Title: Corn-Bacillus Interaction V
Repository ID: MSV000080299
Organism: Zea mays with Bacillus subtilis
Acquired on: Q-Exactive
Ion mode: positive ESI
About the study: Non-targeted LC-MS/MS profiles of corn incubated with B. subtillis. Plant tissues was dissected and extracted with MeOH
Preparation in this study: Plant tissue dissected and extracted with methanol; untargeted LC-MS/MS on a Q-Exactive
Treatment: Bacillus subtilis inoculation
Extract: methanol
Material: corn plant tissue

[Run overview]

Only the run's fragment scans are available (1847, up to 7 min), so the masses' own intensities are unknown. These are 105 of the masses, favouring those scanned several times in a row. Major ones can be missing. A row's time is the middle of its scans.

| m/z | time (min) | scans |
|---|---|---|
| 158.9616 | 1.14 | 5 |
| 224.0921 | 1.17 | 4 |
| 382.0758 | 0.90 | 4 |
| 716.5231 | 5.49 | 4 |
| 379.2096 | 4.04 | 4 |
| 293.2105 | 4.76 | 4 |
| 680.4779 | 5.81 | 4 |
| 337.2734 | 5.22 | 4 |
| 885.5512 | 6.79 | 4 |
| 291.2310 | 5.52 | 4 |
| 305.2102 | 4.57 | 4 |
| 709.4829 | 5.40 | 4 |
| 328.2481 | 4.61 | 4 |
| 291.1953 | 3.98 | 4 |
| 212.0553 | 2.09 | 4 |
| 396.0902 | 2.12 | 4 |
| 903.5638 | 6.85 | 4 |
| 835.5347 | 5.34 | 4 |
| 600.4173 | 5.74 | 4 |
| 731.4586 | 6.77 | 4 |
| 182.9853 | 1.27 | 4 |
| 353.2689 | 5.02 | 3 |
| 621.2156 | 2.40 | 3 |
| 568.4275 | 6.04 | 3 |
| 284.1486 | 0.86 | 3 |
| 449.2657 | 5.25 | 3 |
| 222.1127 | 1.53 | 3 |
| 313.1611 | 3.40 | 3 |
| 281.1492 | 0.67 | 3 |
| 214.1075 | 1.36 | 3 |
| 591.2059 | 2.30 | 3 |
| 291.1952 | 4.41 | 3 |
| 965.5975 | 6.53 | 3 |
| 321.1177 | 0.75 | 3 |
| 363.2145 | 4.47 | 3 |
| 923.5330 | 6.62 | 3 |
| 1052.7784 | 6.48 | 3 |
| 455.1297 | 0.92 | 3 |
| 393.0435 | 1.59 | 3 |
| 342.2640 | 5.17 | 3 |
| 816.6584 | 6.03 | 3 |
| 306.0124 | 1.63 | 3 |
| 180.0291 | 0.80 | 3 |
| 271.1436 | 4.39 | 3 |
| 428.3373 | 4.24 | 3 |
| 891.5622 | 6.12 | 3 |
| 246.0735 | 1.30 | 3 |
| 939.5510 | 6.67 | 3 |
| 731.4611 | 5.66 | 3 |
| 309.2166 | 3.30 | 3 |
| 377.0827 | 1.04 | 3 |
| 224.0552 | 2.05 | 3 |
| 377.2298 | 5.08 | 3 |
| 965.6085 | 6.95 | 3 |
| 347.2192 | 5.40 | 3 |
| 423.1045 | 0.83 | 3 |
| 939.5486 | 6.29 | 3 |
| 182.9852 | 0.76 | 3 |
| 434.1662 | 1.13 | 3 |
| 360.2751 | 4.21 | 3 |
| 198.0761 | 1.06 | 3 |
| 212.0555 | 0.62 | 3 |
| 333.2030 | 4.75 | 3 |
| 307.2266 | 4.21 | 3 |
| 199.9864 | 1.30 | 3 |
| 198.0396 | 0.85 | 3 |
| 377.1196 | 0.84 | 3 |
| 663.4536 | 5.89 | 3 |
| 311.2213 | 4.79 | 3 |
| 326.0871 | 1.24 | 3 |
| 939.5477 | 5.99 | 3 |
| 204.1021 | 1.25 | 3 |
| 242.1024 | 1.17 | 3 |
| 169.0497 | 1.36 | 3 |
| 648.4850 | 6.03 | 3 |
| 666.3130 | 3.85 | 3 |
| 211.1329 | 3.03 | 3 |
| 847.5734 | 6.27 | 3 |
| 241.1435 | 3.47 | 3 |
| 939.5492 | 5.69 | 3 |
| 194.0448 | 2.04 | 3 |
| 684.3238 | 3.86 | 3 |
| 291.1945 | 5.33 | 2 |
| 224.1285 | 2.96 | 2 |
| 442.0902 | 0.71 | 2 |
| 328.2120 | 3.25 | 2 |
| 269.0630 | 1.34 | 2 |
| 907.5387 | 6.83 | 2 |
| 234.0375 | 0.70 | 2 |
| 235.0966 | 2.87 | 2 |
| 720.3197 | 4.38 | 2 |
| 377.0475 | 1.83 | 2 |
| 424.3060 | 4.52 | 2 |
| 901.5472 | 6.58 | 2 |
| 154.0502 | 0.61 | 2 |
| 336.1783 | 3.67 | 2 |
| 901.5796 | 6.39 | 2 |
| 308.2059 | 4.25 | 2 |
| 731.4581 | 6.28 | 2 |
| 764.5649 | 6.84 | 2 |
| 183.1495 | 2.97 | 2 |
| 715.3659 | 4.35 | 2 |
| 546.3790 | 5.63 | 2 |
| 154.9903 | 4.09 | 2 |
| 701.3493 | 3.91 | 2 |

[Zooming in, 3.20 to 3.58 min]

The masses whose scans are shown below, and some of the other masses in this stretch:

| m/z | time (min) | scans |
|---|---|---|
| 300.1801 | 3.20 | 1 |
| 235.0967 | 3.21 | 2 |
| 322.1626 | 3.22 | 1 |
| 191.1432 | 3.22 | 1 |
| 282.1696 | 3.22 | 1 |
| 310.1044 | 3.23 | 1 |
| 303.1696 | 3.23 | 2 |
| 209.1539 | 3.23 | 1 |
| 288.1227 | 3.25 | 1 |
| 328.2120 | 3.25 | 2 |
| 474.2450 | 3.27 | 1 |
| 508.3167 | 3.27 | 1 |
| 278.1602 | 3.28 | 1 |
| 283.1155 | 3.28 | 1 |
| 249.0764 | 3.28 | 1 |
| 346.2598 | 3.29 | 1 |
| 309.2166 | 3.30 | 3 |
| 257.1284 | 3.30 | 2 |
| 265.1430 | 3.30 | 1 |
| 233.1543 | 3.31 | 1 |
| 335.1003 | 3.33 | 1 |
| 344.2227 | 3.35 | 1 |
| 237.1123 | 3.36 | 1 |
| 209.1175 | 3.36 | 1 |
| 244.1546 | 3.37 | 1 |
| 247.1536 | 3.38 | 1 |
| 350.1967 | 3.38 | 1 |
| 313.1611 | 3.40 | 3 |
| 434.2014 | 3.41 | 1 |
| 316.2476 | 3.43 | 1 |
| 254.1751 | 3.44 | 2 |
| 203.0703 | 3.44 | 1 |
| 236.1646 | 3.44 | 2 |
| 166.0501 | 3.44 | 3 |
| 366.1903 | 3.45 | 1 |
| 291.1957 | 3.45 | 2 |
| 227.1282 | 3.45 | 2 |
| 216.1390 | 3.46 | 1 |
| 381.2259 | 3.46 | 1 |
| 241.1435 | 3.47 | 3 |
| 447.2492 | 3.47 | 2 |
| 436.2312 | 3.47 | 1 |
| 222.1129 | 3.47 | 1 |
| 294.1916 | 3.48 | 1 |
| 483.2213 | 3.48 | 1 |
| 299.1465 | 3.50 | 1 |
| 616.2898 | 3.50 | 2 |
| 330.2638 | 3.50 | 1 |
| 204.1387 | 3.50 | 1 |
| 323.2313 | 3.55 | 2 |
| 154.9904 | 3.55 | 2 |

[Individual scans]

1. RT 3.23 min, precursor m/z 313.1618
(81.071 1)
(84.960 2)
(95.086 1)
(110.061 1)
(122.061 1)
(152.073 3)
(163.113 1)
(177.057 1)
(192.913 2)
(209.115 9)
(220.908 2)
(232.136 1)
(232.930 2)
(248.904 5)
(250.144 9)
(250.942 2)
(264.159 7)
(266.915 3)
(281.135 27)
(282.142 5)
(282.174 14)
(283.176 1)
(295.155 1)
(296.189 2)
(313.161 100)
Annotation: C14H26NaO6+; most likely C14H26O6 as [M+Na]+. No structure assigned.

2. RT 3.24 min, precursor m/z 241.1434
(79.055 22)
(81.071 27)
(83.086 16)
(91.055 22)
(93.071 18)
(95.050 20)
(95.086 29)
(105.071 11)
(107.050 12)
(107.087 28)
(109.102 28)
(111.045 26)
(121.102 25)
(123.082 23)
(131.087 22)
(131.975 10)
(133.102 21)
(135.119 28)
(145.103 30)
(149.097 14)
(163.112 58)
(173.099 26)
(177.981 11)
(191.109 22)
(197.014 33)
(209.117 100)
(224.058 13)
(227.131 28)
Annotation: Ion formula probably C13H21O4+. May be an in-source fragment.

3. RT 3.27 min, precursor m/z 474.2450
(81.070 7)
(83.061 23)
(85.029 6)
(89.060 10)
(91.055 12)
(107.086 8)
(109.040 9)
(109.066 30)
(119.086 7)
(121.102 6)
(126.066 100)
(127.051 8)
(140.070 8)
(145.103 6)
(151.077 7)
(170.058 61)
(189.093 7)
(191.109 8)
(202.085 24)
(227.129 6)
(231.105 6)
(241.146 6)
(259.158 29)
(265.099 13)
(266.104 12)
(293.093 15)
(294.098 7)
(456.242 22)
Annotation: Fragments with one fitting formula: 121.102 C9H13+, 119.086 C9H11+, 107.086 C8H11+, 91.055 C7H7+, 89.060 C4H9O2+, 85.029 C4H5O2+, 83.061 C4H7N2+, 81.070 C6H9+. No confident formula. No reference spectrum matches.

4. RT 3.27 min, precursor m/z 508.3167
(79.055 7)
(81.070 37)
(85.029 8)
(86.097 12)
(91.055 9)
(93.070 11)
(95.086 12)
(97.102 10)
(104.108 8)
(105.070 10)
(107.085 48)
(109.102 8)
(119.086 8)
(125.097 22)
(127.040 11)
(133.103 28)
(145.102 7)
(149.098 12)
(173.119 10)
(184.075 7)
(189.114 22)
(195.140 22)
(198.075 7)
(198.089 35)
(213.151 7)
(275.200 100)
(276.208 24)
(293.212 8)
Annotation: Fragments with one fitting formula: 127.040 C6H7O3+, 119.086 C9H11+, 109.102 C8H13+, 107.085 C8H11+, 105.070 C8H9+, 104.108 C5H14NO+, 97.102 C7H13+, 95.086 C7H11+, 93.070 C7H9+, 91.055 C7H7+, 86.097 C5H12N+, 85.029 C4H5O2+, 81.070 C6H9+, 79.055 C6H7+. No confident formula. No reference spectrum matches.

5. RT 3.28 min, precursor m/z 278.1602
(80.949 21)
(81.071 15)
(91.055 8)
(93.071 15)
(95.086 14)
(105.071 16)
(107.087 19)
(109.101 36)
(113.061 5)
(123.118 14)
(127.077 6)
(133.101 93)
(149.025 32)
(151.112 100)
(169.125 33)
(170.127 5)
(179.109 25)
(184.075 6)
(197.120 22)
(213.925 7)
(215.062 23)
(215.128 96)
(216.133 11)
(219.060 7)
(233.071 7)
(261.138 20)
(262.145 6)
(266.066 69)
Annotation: C12H24NO6+; most likely C12H20O6 as [M+NH4]+. No structure assigned.
Peak formulas, by exact mass:
- 81.071 C6H9+
- 91.055 C7H7+
- 93.071 C7H9+
- 95.086 C7H11+
- 109.101 C8H13+
- 113.061 C6H9O2+
- 133.101 C10H13+
- 151.112 C10H15O+
- 215.128 C11H19O4+

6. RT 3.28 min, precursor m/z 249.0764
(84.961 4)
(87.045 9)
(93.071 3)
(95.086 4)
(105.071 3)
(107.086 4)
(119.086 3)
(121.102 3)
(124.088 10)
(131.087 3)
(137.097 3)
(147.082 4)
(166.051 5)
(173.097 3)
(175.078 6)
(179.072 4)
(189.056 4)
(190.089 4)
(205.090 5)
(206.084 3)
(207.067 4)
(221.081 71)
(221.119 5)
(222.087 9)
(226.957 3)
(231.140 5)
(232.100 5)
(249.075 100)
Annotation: Ion formula probably C13H13O5+.
Peak formulas, by exact mass:
- 87.045 C4H7O2+
- 93.071 C7H9+
- 105.071 C8H9+
- 119.086 C9H11+
- 221.081 C12H13O4+
- 249.075 precursor

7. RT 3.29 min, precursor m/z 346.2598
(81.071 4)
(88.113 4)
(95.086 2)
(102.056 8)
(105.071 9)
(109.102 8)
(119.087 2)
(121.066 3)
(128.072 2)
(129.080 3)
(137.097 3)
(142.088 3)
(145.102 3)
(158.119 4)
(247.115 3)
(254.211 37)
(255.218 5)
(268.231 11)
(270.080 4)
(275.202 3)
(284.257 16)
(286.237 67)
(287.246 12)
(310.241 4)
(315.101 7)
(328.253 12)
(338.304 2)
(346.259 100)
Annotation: Ion formula probably C18H36NO5+.
Peak formulas, by exact mass:
- 81.071 C6H9+
- 88.113 C5H14N+
- 102.056 C4H8NO2+
- 105.071 C8H9+
- 121.066 C8H9O+
- 145.102 C11H13+
- 254.211 C15H28NO2+
- 275.202 C18H27O2+
- 284.257 C17H34NO2+
- 286.237 C16H32NO3+
- 346.259 precursor

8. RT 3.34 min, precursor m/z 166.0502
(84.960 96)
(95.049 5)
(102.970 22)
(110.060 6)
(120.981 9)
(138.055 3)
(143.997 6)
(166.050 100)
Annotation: Probably not a sample metabolite as such: calcium adduct ion, CaC2H12N3O3+.

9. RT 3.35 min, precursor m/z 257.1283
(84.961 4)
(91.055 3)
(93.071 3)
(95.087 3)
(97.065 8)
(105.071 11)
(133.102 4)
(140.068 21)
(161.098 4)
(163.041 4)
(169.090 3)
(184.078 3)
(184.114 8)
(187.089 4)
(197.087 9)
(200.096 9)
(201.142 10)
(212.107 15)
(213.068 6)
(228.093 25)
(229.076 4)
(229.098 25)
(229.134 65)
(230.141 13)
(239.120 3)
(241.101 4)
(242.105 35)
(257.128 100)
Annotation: Composition C15H17N2O2+; not identified further. A better scan would help confirm this.
Peak formulas, by exact mass:
- 91.055 C7H7+
- 93.071 C7H9+
- 95.087 C7H11+
- 97.065 C6H9O+
- 212.107 C14H14NO+
- 229.098 C13H13N2O2+
- 229.134 C14H17N2O+
- 242.105 C14H14N2O2+•
- 257.128 precursor

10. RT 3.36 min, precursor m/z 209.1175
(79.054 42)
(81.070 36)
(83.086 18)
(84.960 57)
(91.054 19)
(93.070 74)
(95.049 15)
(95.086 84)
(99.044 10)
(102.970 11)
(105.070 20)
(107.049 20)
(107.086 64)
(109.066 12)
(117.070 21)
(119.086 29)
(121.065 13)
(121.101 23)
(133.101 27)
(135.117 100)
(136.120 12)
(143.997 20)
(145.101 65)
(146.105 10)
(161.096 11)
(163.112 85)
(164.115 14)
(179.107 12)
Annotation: Composition C12H17O3+; not identified further.
Peak formulas, by exact mass:
- 79.054 C6H7+
- 81.070 C6H9+
- 83.086 C6H11+
- 91.054 C7H7+
- 93.070 C7H9+
- 95.049 C6H7O+
- 95.086 C7H11+
- 99.044 C5H7O2+
- 105.070 C8H9+
- 107.049 C7H7O+
- 107.086 C8H11+
- 117.070 C9H9+
- 119.086 C9H11+
- 121.065 C8H9O+
- 121.101 C9H13+
- 133.101 C10H13+
- 135.117 C10H15+
- 145.101 C11H13+
- 161.096 C11H13O+
- 163.112 C11H15O+
- 179.107 C11H15O2+

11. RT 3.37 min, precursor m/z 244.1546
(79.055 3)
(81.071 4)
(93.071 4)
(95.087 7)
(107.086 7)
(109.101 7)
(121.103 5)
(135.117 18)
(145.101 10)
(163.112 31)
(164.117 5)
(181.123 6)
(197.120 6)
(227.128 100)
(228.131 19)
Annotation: Composition C12H22NO4+; not identified further.
Peak formulas, by exact mass:
- 95.087 C7H11+
- 107.086 C8H11+
- 109.101 C8H13+
- 135.117 C10H15+
- 145.101 C11H13+
- 163.112 C11H15O+
- 181.123 C11H17O2+
- 227.128 C12H19O4+

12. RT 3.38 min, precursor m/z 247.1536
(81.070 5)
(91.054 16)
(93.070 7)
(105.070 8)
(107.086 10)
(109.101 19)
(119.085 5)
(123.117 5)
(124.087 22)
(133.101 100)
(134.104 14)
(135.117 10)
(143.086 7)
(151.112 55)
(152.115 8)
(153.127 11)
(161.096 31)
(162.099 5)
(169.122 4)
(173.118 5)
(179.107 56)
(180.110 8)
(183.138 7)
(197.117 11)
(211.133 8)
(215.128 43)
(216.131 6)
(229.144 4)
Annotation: C12H23O5+; most likely C12H22O5 as [M+H]+. No structure assigned.
Chance of each structure for C12H22O5 [M+H]+:
- COC(=O)CC(O)CCCCCCCC(=O)O (in silico), p=0.06
- 3-hydroxydodecanedioic acid, O=C(O)CCCCCCCCC(O)CC(=O)O, p=0.05
- not listed, p=0.89
Peak formulas, by exact mass:
- 81.070 C6H9+
- 91.054 C7H7+
- 93.070 C7H9+
- 105.070 C8H9+
- 107.086 C8H11+
- 109.101 C8H13+
- 119.085 C9H11+
- 123.117 C9H15+
- 133.101 C10H13+
- 135.117 C10H15+
- 143.086 C11H11+
- 151.112 C10H15O+
- 153.127 C10H17O+
- 161.096 C11H13O+
- 169.122 C10H17O2+
- 173.118 C9H17O3+
- 179.107 C11H15O2+
- 183.138 C11H19O2+
- 197.117 C11H17O3+
- 211.133 C12H19O3+
- 215.128 C11H19O4+
- 229.144 C12H21O4+

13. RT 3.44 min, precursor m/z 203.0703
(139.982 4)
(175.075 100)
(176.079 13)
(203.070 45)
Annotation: Ion formula probably C12H11O3+.
Peak formulas, by exact mass:
- 175.075 C11H11O2+
- 203.070 precursor

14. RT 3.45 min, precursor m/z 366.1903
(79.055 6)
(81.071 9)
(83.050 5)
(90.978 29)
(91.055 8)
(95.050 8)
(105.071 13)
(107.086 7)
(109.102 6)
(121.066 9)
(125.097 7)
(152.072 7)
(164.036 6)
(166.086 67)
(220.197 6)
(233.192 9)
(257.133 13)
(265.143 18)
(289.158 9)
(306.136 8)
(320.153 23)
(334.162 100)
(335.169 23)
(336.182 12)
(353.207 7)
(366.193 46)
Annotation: Fragments with one fitting formula: 121.066 C8H9O+, 109.102 C8H13+, 107.086 C8H11+, 105.071 C8H9+, 95.050 C6H7O+, 91.055 C7H7+, 83.050 C5H7O+, 81.071 C6H9+, 79.055 C6H7+. No confident formula. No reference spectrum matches.

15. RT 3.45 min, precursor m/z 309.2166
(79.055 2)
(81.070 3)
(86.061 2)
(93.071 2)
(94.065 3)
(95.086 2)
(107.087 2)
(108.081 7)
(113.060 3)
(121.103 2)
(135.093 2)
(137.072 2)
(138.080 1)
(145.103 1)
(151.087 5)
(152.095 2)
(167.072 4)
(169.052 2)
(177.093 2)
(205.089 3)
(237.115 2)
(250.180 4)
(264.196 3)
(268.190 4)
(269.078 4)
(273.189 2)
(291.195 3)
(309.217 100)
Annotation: Mass differences fit CH3NO to 264.196. Fragments with one fitting formula: 113.060 C6H9O2+, 108.081 C7H10N+, 95.086 C7H11+, 94.065 C6H8N+, 93.071 C7H9+, 86.061 C4H8NO+, 81.070 C6H9+, 79.055 C6H7+. Ranked ion formulas (unconfirmed): C17H29N2O3+ 0.19. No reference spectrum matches.

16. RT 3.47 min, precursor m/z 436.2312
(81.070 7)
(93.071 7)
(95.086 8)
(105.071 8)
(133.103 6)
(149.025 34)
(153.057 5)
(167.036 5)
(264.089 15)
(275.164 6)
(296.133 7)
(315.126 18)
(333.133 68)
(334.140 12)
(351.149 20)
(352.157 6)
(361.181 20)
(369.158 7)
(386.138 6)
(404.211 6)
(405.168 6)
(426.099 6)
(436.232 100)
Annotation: Fragments with one fitting formula: 105.071 C8H9+, 95.086 C7H11+, 93.071 C7H9+, 81.070 C6H9+. No confident formula. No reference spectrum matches.

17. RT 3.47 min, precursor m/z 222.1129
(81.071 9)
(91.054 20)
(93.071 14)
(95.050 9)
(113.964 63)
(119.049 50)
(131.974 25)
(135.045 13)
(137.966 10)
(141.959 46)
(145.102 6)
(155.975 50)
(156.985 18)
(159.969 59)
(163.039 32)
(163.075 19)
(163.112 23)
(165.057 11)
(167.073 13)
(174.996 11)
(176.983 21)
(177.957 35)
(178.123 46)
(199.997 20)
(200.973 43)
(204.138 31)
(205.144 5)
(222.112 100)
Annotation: Composition C12H16NO3+; not identified further. A better scan would help confirm this. Some main peaks are unassigned, so the spectrum may be mixed.

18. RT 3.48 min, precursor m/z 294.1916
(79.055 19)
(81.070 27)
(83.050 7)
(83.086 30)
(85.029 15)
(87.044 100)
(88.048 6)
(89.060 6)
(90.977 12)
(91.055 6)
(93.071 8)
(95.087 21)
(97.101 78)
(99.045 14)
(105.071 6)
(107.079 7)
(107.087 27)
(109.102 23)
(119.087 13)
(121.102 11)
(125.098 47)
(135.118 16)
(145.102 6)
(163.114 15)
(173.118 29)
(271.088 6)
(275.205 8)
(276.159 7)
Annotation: Ion formula probably C13H28NO6+.
Peak formulas, by exact mass:
- 79.055 C6H7+
- 81.070 C6H9+
- 83.050 C5H7O+
- 83.086 C6H11+
- 85.029 C4H5O2+
- 87.044 C4H7O2+
- 89.060 C4H9O2+
- 91.055 C7H7+
- 93.071 C7H9+
- 95.087 C7H11+
- 97.101 C7H13+
- 99.045 C5H7O2+
- 105.071 C8H9+
- 121.102 C9H13+
- 145.102 C11H13+
- 173.118 C9H17O3+

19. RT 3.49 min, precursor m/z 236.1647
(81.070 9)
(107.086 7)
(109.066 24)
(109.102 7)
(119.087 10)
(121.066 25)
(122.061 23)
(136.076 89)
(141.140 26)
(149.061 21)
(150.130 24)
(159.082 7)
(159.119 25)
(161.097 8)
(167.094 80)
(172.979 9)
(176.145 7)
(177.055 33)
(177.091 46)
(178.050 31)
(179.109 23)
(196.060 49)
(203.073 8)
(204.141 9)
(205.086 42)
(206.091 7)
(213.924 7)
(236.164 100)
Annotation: Composition C14H22NO2+; not identified further.

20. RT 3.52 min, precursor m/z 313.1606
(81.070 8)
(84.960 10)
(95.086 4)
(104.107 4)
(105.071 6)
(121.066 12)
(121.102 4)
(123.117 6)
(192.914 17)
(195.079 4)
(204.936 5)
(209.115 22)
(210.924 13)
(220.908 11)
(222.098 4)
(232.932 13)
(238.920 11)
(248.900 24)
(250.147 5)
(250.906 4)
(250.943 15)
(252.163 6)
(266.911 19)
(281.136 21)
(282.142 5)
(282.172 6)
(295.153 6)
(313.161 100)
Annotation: Ion formula probably C14H26NaO6+. A better scan would help confirm this.

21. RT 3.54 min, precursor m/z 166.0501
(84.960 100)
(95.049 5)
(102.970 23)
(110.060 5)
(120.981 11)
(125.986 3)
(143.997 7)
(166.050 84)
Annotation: Probably not a sample metabolite as such: calcium adduct ion, CaC2H12N3O3+.

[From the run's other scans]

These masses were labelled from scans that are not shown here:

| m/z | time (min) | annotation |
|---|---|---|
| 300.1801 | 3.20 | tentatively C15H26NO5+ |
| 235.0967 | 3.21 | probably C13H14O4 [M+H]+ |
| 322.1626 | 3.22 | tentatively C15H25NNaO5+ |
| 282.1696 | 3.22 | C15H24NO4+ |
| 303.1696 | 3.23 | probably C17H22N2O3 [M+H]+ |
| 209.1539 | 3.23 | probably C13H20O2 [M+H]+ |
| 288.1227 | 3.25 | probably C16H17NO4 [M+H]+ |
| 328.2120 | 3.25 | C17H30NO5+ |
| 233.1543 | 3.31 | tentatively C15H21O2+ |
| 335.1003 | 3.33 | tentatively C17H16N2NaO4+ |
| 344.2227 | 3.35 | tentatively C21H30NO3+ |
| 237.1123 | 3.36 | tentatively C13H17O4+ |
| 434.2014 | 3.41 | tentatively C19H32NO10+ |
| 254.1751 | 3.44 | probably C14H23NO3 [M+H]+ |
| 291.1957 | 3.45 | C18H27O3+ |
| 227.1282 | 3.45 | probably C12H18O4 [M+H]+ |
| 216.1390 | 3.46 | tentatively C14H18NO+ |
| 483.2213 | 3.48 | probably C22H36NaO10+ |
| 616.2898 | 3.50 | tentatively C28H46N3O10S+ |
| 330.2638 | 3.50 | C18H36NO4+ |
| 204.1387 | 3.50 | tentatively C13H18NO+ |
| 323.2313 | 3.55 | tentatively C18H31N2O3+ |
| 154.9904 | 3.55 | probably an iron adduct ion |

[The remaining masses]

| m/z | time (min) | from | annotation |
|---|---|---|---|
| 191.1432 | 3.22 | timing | probably [M+H-H2O]+ of the molecule that gives 209.1539 (C13H20O2) |
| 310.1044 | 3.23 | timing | probably [M+Na]+ of the molecule that gives 288.1227 (C16H17NO4) |
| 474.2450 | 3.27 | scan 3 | unlabelled |
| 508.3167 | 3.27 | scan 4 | unlabelled |
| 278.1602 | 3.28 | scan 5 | probably C12H20O6 [M+NH4]+ |
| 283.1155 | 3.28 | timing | probably [M+Na]+ of the molecule that gives 278.1602 (C12H20O6) |
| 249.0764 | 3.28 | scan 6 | tentatively C13H13O5+ |
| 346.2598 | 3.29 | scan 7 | tentatively C18H36NO5+ |
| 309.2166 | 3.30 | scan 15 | unlabelled |
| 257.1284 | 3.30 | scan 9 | probably C15H17N2O2+ |
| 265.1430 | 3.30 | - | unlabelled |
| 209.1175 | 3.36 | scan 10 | C12H17O3+ |
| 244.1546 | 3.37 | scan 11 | C12H22NO4+ |
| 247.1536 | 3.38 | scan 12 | probably C12H22O5 [M+H]+ |
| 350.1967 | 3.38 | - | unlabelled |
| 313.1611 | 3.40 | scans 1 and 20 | probably C14H26O6 [M+Na]+ |
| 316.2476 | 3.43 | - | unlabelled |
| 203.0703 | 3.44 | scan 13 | tentatively C12H11O3+ |
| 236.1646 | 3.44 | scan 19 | probably C14H22NO2+ |
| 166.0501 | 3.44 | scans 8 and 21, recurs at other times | probably a calcium adduct ion (perhaps background, or a peak's tail) |
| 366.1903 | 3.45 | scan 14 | unlabelled |
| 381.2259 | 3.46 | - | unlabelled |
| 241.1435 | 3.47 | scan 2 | tentatively C13H21O4+ |
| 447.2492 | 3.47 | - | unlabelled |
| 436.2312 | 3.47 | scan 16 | unlabelled |
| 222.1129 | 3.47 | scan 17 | probably C12H16NO3+ (the spectrum may be mixed) |
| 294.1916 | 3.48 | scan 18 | tentatively C13H28NO6+ |
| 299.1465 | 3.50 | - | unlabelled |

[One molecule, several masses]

- At 3.23 min, 2 masses probably come from one molecule, C13H20O2: 209.1539 [M+H]+ and 191.1432 [M+H-H2O]+.
- At 3.25 min, 2 masses probably come from one molecule, C16H17NO4: 288.1227 [M+H]+ and 310.1044 [M+Na]+.
- At 3.28 min, 2 masses probably come from one molecule, C12H20O6: 278.1602 [M+NH4]+ and 283.1155 [M+Na]+.